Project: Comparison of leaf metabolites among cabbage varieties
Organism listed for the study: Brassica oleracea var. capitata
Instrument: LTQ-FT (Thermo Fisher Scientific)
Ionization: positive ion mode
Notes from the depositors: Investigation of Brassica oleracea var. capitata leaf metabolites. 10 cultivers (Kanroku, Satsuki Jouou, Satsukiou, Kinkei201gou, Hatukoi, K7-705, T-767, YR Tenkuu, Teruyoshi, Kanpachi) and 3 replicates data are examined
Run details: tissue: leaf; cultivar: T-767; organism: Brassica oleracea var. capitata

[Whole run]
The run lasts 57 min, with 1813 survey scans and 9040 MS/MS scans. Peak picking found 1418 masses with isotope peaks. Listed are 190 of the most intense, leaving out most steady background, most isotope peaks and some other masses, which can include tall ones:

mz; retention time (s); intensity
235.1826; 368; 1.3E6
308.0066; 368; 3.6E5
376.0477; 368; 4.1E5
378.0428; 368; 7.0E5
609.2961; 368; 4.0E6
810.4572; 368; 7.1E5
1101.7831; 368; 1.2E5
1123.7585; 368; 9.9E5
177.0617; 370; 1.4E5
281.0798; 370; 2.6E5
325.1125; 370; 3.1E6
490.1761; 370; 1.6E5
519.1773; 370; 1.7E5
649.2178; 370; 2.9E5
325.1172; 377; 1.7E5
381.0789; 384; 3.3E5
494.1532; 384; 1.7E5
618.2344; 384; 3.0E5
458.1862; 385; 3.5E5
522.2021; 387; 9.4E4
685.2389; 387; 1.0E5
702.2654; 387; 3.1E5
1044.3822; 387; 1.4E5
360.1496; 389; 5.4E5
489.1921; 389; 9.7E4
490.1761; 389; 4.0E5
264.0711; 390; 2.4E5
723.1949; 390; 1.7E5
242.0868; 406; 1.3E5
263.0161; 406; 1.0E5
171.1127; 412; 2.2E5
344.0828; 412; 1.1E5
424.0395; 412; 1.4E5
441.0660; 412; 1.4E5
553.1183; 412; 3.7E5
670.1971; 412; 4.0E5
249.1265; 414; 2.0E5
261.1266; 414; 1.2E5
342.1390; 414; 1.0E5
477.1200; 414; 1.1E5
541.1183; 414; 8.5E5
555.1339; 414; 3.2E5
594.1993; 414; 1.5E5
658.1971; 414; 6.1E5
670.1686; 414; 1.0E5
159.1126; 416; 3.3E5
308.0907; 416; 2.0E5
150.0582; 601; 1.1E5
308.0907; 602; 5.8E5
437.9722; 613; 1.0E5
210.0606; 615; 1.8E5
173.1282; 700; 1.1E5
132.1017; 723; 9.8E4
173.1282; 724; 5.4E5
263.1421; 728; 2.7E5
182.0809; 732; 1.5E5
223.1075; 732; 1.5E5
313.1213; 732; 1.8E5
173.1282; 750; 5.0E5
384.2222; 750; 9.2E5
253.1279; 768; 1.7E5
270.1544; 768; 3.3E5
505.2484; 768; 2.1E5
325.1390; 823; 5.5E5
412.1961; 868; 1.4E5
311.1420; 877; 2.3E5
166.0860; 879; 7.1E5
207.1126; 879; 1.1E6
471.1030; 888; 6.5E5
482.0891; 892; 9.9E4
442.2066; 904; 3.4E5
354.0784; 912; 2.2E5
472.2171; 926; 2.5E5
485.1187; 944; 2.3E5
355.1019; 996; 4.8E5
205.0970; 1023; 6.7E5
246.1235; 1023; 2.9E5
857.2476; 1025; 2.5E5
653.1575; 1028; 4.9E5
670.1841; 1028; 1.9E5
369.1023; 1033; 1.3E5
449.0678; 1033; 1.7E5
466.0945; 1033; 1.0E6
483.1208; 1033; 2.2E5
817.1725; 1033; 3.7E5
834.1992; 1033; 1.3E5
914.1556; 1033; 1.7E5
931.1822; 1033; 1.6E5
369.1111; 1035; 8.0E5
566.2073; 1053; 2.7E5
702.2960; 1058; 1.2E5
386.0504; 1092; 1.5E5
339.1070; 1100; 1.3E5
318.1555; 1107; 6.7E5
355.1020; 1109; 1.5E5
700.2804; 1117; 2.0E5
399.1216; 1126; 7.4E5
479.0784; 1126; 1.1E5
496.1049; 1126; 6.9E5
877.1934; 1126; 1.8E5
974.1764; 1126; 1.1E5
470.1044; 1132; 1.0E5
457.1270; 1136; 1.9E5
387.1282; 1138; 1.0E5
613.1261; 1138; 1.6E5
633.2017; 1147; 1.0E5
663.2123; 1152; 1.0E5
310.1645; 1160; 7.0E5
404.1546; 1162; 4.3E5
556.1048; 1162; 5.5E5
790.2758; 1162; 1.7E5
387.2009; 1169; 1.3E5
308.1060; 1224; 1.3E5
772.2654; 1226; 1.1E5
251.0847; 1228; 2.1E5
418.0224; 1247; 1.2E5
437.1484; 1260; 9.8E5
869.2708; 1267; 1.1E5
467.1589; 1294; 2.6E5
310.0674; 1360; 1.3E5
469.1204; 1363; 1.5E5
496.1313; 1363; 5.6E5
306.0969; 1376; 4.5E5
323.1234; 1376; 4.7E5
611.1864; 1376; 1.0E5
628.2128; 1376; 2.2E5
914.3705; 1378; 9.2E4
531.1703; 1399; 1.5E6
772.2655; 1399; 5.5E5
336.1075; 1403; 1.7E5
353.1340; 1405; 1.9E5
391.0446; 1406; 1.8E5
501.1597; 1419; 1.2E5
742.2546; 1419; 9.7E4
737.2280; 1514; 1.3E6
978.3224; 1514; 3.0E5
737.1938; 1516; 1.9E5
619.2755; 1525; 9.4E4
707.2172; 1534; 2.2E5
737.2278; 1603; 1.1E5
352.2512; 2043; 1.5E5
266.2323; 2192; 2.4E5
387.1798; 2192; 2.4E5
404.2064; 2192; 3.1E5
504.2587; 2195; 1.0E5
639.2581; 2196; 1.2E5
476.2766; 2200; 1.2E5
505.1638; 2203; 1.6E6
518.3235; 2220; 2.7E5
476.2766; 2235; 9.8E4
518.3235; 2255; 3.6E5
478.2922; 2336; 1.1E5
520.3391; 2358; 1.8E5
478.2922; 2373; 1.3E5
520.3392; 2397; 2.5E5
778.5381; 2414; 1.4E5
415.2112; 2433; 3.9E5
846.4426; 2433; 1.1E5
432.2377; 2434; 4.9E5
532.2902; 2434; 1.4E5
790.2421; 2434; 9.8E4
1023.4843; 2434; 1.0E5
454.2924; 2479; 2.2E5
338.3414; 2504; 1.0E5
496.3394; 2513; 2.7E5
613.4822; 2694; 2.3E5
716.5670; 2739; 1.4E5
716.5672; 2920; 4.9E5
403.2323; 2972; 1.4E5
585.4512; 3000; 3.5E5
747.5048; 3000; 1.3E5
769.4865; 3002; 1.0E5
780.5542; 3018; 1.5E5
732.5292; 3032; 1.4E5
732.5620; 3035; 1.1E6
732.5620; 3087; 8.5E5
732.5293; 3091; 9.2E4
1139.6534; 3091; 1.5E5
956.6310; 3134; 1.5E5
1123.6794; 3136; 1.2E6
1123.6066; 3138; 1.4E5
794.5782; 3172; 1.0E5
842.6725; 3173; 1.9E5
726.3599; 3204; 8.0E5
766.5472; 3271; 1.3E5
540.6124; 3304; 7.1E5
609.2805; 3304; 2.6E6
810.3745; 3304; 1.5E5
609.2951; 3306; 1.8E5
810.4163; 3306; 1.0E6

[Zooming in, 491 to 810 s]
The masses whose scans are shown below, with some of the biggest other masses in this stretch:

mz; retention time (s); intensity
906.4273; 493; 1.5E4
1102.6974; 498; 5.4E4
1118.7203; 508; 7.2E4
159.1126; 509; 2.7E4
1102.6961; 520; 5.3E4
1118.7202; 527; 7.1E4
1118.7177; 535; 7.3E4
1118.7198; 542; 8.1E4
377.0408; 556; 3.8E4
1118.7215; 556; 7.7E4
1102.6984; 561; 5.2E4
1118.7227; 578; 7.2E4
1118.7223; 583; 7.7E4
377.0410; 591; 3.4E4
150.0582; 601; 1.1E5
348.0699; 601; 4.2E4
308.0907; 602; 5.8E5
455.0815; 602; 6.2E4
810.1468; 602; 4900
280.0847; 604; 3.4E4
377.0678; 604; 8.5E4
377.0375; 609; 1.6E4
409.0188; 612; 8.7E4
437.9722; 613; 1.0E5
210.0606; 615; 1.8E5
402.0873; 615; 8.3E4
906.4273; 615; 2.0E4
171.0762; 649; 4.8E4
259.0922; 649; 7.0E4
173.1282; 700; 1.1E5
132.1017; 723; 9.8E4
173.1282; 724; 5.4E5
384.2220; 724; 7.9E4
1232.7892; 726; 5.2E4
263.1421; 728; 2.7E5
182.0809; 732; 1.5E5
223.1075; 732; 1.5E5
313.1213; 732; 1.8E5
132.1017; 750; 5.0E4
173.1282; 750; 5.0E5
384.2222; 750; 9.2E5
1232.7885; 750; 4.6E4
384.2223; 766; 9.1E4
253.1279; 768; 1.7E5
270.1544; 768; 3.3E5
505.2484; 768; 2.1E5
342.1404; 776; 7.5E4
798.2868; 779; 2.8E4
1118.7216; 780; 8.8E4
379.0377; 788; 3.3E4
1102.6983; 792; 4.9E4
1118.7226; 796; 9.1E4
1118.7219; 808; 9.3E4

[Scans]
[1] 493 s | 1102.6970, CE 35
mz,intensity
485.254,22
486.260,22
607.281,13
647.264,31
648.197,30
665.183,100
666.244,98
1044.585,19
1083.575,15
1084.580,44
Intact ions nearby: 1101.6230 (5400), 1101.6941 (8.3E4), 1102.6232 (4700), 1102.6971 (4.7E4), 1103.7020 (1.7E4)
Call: Ion formula probably C60H93N8O11+. What was isolated is the M+1 isotope of that ion. (p = 0.88)

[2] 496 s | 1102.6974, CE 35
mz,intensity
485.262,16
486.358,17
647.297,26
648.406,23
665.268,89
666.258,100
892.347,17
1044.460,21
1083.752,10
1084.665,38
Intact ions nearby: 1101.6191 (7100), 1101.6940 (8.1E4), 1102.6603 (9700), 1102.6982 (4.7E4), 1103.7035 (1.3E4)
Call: Tentatively Aureobasidin A, CCC(C)C1NC(=O)C2CCCN2C(=O)C(Cc2ccccc2)N(C)C(=O)C(Cc2ccccc2)NC(=O)C(C(C)C)N(C)C(=O)C(C(C)CC)OC(=O)C(C(C)(C)O)N(C)C(=O)C(CC(C)C)NC(=O)C(C(C)C)N(C)C1=O or a related isomer (C60H92N8O11, [M+H]+). What was isolated is the M+1 isotope of that ion. (p = 0.52)

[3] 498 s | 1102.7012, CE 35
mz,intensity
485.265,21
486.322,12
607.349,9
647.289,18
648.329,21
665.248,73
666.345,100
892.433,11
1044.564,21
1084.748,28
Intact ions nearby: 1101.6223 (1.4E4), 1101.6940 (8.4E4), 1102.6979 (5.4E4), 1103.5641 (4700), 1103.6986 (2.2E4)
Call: Tentatively Aureobasidin A, CCC(C)C1NC(=O)C2CCCN2C(=O)C(Cc2ccccc2)N(C)C(=O)C(Cc2ccccc2)NC(=O)C(C(C)C)N(C)C(=O)C(C(C)CC)OC(=O)C(C(C)(C)O)N(C)C(=O)C(CC(C)C)NC(=O)C(C(C)C)N(C)C1=O or a related isomer (C60H92N8O11, [M+H]+). What was isolated is the M+1 isotope of that ion. (p = 0.52)

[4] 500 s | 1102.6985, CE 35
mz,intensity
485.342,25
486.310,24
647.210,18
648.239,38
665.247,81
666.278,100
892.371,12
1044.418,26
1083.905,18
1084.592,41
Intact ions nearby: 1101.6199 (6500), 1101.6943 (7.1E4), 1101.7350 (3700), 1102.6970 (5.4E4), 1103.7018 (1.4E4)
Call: Tentatively Aureobasidin A, CCC(C)C1NC(=O)C2CCCN2C(=O)C(Cc2ccccc2)N(C)C(=O)C(Cc2ccccc2)NC(=O)C(C(C)C)N(C)C(=O)C(C(C)CC)OC(=O)C(C(C)(C)O)N(C)C(=O)C(CC(C)C)NC(=O)C(C(C)C)N(C)C1=O or a related isomer (C60H92N8O11, [M+H]+). What was isolated is the M+1 isotope of that ion. (p = 0.52)

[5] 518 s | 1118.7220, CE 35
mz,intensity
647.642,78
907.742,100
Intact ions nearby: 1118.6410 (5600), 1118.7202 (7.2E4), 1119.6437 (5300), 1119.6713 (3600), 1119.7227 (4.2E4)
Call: Ion formula probably C60H96N9O11+. Another ion of the same compound would help confirm this. (p = 0.68)

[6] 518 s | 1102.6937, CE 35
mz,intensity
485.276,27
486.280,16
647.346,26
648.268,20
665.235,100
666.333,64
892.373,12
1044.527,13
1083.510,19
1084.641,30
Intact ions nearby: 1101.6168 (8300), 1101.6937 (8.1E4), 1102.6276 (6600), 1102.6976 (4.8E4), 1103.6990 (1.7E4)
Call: Tentatively Aureobasidin A, CCC(C)C1NC(=O)C2CCCN2C(=O)C(Cc2ccccc2)N(C)C(=O)C(Cc2ccccc2)NC(=O)C(C(C)C)N(C)C(=O)C(C(C)CC)OC(=O)C(C(C)(C)O)N(C)C(=O)C(CC(C)C)NC(=O)C(C(C)C)N(C)C1=O or a related isomer (C60H92N8O11, [M+H]+). What was isolated is the M+1 isotope of that ion. (p = 0.52)

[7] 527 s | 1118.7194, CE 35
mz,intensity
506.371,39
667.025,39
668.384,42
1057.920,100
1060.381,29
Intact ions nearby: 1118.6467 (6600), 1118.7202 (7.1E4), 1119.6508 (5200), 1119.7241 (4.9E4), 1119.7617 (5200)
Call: Ion formula probably C60H96N9O11+. Another ion of the same compound would help confirm this. Much of the strong signal is not assigned to this ion.

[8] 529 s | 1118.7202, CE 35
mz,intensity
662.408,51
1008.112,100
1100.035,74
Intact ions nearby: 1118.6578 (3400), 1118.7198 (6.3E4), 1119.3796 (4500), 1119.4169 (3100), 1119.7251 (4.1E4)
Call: Ion formula probably C60H96N9O11+. Another ion of the same compound would help confirm this. Much of the strong signal is not assigned to this ion.

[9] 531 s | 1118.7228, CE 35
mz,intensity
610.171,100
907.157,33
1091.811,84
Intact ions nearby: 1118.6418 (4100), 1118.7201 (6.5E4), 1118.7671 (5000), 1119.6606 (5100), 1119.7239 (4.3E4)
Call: Ion formula probably C60H96N9O11+. Another ion of the same compound would help confirm this. Much of the strong signal is not assigned to this ion.

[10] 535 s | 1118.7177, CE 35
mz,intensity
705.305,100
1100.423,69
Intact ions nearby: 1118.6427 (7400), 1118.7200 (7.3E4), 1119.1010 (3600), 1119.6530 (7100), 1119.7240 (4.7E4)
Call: Ion formula probably C60H96N9O11+. Another ion of the same compound would help confirm this. (p = 0.62)

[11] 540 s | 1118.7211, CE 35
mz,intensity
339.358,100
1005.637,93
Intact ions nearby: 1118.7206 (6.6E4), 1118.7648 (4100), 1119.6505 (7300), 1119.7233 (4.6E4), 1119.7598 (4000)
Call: Ion formula probably C60H96N9O11+. Another ion of the same compound would help confirm this. (p = 0.59)

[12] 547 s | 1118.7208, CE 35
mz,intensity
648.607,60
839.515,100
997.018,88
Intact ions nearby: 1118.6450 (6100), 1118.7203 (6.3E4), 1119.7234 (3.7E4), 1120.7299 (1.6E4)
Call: Tentatively Aureobasidin A, CCC(C)C1NC(=O)C2CCCN2C(=O)C(Cc2ccccc2)N(C)C(=O)C(Cc2ccccc2)NC(=O)C(C(C)C)N(C)C(=O)C(C(C)CC)OC(=O)C(C(C)(C)O)N(C)C(=O)C(CC(C)C)NC(=O)C(C(C)C)N(C)C1=O or a related isomer (C60H92N8O11, [M+NH4]+). Another ion of the same compound would help confirm this. (p = 0.51)

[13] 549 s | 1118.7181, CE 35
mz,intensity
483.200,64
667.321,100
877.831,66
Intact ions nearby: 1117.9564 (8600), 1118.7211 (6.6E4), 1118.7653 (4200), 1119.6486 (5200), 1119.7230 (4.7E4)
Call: Tentatively Aureobasidin A, CCC(C)C1NC(=O)C2CCCN2C(=O)C(Cc2ccccc2)N(C)C(=O)C(Cc2ccccc2)NC(=O)C(C(C)C)N(C)C(=O)C(C(C)CC)OC(=O)C(C(C)(C)O)N(C)C(=O)C(CC(C)C)NC(=O)C(C(C)C)N(C)C1=O or a related isomer (C60H92N8O11, [M+NH4]+). Another ion of the same compound would help confirm this. (p = 0.51)

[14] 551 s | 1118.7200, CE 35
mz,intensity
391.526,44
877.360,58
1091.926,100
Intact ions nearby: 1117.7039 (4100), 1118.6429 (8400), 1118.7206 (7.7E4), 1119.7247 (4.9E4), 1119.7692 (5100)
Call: Ion formula probably C60H96N9O11+. Another ion of the same compound would help confirm this. Much of the strong signal is not assigned to this ion.

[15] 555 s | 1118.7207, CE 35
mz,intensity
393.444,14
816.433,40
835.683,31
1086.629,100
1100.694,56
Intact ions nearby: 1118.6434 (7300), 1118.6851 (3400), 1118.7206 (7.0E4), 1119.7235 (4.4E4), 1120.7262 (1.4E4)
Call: Ion formula probably C60H96N9O11+. Another ion of the same compound would help confirm this. (p = 0.85).
Peak assignments: 393.444 C28H57+

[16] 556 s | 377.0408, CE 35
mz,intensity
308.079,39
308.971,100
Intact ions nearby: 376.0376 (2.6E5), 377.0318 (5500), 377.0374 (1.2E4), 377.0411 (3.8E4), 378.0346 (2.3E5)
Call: Reads as inorganic or metal-containing ion. This scan alone may not settle the call. (p = 0.78)

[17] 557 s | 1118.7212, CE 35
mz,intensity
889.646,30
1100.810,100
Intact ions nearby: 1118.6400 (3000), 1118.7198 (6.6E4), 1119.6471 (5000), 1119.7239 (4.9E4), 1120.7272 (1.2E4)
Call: Ion formula probably C60H96N9O11+. Another ion of the same compound would help confirm this. Much of the strong signal is not assigned to this ion.

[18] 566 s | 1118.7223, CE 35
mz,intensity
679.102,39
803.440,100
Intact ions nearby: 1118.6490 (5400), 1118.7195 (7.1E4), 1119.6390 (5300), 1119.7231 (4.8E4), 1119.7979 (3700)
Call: Tentatively Aureobasidin A, CCC(C)C1NC(=O)C2CCCN2C(=O)C(Cc2ccccc2)N(C)C(=O)C(Cc2ccccc2)NC(=O)C(C(C)C)N(C)C(=O)C(C(C)CC)OC(=O)C(C(C)(C)O)N(C)C(=O)C(CC(C)C)NC(=O)C(C(C)C)N(C)C1=O or a related isomer (C60H92N8O11, [M+NH4]+). Another ion of the same compound would help confirm this. (p = 0.52)

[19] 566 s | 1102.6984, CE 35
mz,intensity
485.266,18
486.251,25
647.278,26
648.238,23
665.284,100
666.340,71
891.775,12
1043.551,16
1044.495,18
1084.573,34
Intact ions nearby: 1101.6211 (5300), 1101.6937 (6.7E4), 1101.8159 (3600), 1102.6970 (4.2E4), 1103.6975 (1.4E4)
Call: Tentatively Aureobasidin A, CCC(C)C1NC(=O)C2CCCN2C(=O)C(Cc2ccccc2)N(C)C(=O)C(Cc2ccccc2)NC(=O)C(C(C)C)N(C)C(=O)C(C(C)CC)OC(=O)C(C(C)(C)O)N(C)C(=O)C(CC(C)C)NC(=O)C(C(C)C)N(C)C1=O or a related isomer (C60H92N8O11, [M+H]+). What was isolated is the M+1 isotope of that ion. (p = 0.52)

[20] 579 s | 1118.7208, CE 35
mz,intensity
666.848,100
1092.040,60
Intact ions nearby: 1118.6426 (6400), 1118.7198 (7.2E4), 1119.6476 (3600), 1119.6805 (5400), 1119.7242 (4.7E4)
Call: Ion formula probably C60H96N9O11+. Another ion of the same compound would help confirm this. Much of the strong signal is not assigned to this ion.

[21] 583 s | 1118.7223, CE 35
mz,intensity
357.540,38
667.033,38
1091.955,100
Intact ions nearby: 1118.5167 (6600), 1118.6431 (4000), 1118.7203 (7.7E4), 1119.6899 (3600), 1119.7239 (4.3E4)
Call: The ion is C60H96N9O11+. Another ion of the same compound would help confirm this. Much of the strong signal is not assigned to this ion.

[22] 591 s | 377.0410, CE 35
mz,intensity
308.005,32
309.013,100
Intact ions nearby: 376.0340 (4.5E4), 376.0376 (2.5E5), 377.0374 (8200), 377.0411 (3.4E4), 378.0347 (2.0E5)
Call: Reads as inorganic or metal-containing ion. This scan alone may not settle the call. (p = 0.78)

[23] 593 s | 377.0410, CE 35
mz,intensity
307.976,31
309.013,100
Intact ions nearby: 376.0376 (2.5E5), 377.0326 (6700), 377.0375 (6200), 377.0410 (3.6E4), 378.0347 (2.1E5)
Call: Reads as inorganic or metal-containing ion. This scan alone may not settle the call. (p = 0.78)

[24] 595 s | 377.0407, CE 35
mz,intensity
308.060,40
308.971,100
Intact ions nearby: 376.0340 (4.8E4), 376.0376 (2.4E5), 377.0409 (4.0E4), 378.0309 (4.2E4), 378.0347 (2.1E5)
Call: Reads as inorganic or metal-containing ion. This scan alone may not settle the call. (p = 0.78)

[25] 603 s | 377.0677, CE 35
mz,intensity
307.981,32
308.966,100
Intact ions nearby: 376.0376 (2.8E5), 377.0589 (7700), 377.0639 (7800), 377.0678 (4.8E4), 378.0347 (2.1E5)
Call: Reads as inorganic or metal-containing ion. This scan alone may not settle the call. (p = 0.78) The spectrum may be mixed.

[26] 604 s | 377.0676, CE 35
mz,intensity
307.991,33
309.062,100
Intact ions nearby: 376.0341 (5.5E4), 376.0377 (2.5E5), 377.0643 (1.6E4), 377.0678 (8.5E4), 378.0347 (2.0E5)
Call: Reads as inorganic or metal-containing ion. This scan alone may not settle the call. (p = 0.78)

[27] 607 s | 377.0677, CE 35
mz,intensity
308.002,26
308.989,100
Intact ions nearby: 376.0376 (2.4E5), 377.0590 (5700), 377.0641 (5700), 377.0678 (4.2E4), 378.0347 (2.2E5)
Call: Reads as inorganic or metal-containing ion. This scan alone may not settle the call. (p = 0.78) The spectrum may be mixed.

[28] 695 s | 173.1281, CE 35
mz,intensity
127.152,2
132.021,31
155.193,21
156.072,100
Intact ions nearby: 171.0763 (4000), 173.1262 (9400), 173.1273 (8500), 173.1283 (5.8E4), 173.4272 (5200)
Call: The ion is C8H17N2O2+. This scan alone may not settle the call. Much of the strong signal is not assigned to this ion.

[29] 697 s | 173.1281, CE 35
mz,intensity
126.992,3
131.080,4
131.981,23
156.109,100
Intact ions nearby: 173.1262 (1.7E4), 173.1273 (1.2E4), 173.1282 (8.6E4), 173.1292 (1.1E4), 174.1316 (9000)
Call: Ion formula probably C8H17N2O2+. This scan alone may not settle the call. Much of the strong signal is not assigned to this ion.

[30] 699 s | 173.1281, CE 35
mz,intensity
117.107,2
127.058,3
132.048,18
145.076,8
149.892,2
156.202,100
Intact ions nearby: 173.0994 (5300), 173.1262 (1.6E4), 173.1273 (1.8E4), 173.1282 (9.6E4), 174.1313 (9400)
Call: Ion formula probably C8H17N2O2+. This scan alone may not settle the call. Much of the strong signal is not assigned to this ion.

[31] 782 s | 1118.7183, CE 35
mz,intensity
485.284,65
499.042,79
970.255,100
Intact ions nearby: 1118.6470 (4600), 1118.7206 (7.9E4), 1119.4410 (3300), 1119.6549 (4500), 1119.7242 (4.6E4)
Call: Ion formula probably C60H96N9O11+. Another ion of the same compound would help confirm this. (p = 0.81)

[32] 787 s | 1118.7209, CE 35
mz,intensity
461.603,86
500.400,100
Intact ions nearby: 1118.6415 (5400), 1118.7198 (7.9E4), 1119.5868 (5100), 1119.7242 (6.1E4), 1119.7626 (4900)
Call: Ion formula probably C60H96N9O11+. Another ion of the same compound would help confirm this. (p = 0.75)

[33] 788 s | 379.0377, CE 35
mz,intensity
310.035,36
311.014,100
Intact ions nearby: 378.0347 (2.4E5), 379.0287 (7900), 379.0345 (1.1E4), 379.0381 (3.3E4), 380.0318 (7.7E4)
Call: Reads as inorganic or metal-containing ion. This scan alone may not settle the call. (p = 0.78)

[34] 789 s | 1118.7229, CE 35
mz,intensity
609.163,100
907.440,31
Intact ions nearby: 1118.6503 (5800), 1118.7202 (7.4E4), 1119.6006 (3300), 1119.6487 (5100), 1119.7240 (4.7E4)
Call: Ion formula probably C60H96N9O11+. Another ion of the same compound would help confirm this. Much of the strong signal is not assigned to this ion.

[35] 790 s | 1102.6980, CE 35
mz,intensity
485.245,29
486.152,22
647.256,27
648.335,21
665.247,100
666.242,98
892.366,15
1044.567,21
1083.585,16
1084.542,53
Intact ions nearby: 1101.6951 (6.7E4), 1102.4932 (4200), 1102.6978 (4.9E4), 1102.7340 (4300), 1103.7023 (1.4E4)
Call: Tentatively Aureobasidin A, CCC(C)C1NC(=O)C2CCCN2C(=O)C(Cc2ccccc2)N(C)C(=O)C(Cc2ccccc2)NC(=O)C(C(C)C)N(C)C(=O)C(C(C)CC)OC(=O)C(C(C)(C)O)N(C)C(=O)C(CC(C)C)NC(=O)C(C(C)C)N(C)C1=O or a related isomer (C60H92N8O11, [M+H]+). What was isolated is the M+1 isotope of that ion. (p = 0.52)

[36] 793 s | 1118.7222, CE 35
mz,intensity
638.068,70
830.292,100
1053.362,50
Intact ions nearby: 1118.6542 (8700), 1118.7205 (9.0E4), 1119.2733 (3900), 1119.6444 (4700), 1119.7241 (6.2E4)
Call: Ion formula probably C60H96N9O11+. Another ion of the same compound would help confirm this. Much of the strong signal is not assigned to this ion.

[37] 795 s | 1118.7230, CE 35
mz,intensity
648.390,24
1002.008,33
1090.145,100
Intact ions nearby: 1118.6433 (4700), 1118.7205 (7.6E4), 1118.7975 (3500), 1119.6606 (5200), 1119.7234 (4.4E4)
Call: Ion formula probably C60H96N9O11+. Another ion of the same compound would help confirm this. Much of the strong signal is not assigned to this ion.

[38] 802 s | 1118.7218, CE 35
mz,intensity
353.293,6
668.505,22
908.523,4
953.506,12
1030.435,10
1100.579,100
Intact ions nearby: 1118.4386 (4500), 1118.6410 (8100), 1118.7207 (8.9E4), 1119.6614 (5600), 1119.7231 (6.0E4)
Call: Ion formula probably C60H96N9O11+. Another ion of the same compound would help confirm this. Much of the strong signal is not assigned to this ion.

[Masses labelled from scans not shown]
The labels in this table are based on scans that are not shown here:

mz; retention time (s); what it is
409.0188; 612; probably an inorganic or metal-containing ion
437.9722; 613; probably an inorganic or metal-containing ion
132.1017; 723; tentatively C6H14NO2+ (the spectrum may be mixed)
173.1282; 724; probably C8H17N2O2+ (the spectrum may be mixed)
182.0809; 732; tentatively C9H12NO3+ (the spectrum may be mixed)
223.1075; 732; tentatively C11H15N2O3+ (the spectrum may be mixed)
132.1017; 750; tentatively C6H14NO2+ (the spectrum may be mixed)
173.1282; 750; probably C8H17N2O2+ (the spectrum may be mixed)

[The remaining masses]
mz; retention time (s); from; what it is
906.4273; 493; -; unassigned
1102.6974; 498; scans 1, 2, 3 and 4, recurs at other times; perhaps an isotope peak of C60H93N8O11+ (perhaps background, or a peak's tail)
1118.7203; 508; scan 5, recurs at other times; tentatively C60H96N9O11+ (perhaps background, or a peak's tail)
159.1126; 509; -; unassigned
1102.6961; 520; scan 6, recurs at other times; perhaps an isotope peak of C60H93N8O11+ (perhaps background, or a peak's tail)
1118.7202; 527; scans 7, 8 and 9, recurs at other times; tentatively C60H96N9O11+ (the spectrum may be mixed) (perhaps background, or a peak's tail)
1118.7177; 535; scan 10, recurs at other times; tentatively C60H96N9O11+ (perhaps background, or a peak's tail)
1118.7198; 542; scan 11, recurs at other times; tentatively C60H96N9O11+ (perhaps background, or a peak's tail)
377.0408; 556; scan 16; probably an inorganic or metal-containing ion
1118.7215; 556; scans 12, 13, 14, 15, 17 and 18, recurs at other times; tentatively Aureobasidin A or an isomer, C60H92N8O11 [M+NH4]+ (perhaps background, or a peak's tail)
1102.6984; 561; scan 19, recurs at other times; perhaps an isotope peak of C60H93N8O11+ (perhaps background, or a peak's tail)
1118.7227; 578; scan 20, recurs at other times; tentatively C60H96N9O11+ (the spectrum may be mixed) (perhaps background, or a peak's tail)
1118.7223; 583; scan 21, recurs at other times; probably C60H96N9O11+ (the spectrum may be mixed) (perhaps background, or a peak's tail)
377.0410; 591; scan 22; probably an inorganic or metal-containing ion
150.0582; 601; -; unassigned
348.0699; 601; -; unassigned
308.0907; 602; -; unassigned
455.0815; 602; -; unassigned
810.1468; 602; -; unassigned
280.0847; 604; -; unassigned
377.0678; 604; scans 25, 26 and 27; probably an inorganic or metal-containing ion
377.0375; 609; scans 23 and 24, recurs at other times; probably an inorganic or metal-containing ion (perhaps background, or a peak's tail)
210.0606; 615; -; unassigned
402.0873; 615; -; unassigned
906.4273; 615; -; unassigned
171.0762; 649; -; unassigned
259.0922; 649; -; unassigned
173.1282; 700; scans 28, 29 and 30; probably C8H17N2O2+ (the spectrum may be mixed)
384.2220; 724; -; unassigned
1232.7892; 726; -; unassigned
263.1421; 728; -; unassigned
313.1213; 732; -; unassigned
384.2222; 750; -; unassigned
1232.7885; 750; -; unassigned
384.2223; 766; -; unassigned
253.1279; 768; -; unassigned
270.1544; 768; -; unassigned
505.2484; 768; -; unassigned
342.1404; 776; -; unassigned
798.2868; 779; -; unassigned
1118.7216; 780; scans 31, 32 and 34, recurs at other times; tentatively C60H96N9O11+ (perhaps background, or a peak's tail)
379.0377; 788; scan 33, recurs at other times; probably an inorganic or metal-containing ion (perhaps background, or a peak's tail)
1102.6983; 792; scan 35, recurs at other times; perhaps an isotope peak of C60H93N8O11+ (perhaps background, or a peak's tail)
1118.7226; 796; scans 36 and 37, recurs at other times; tentatively C60H96N9O11+ (the spectrum may be mixed) (perhaps background, or a peak's tail)
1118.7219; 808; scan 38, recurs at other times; tentatively C60H96N9O11+ (the spectrum may be mixed) (perhaps background, or a peak's tail)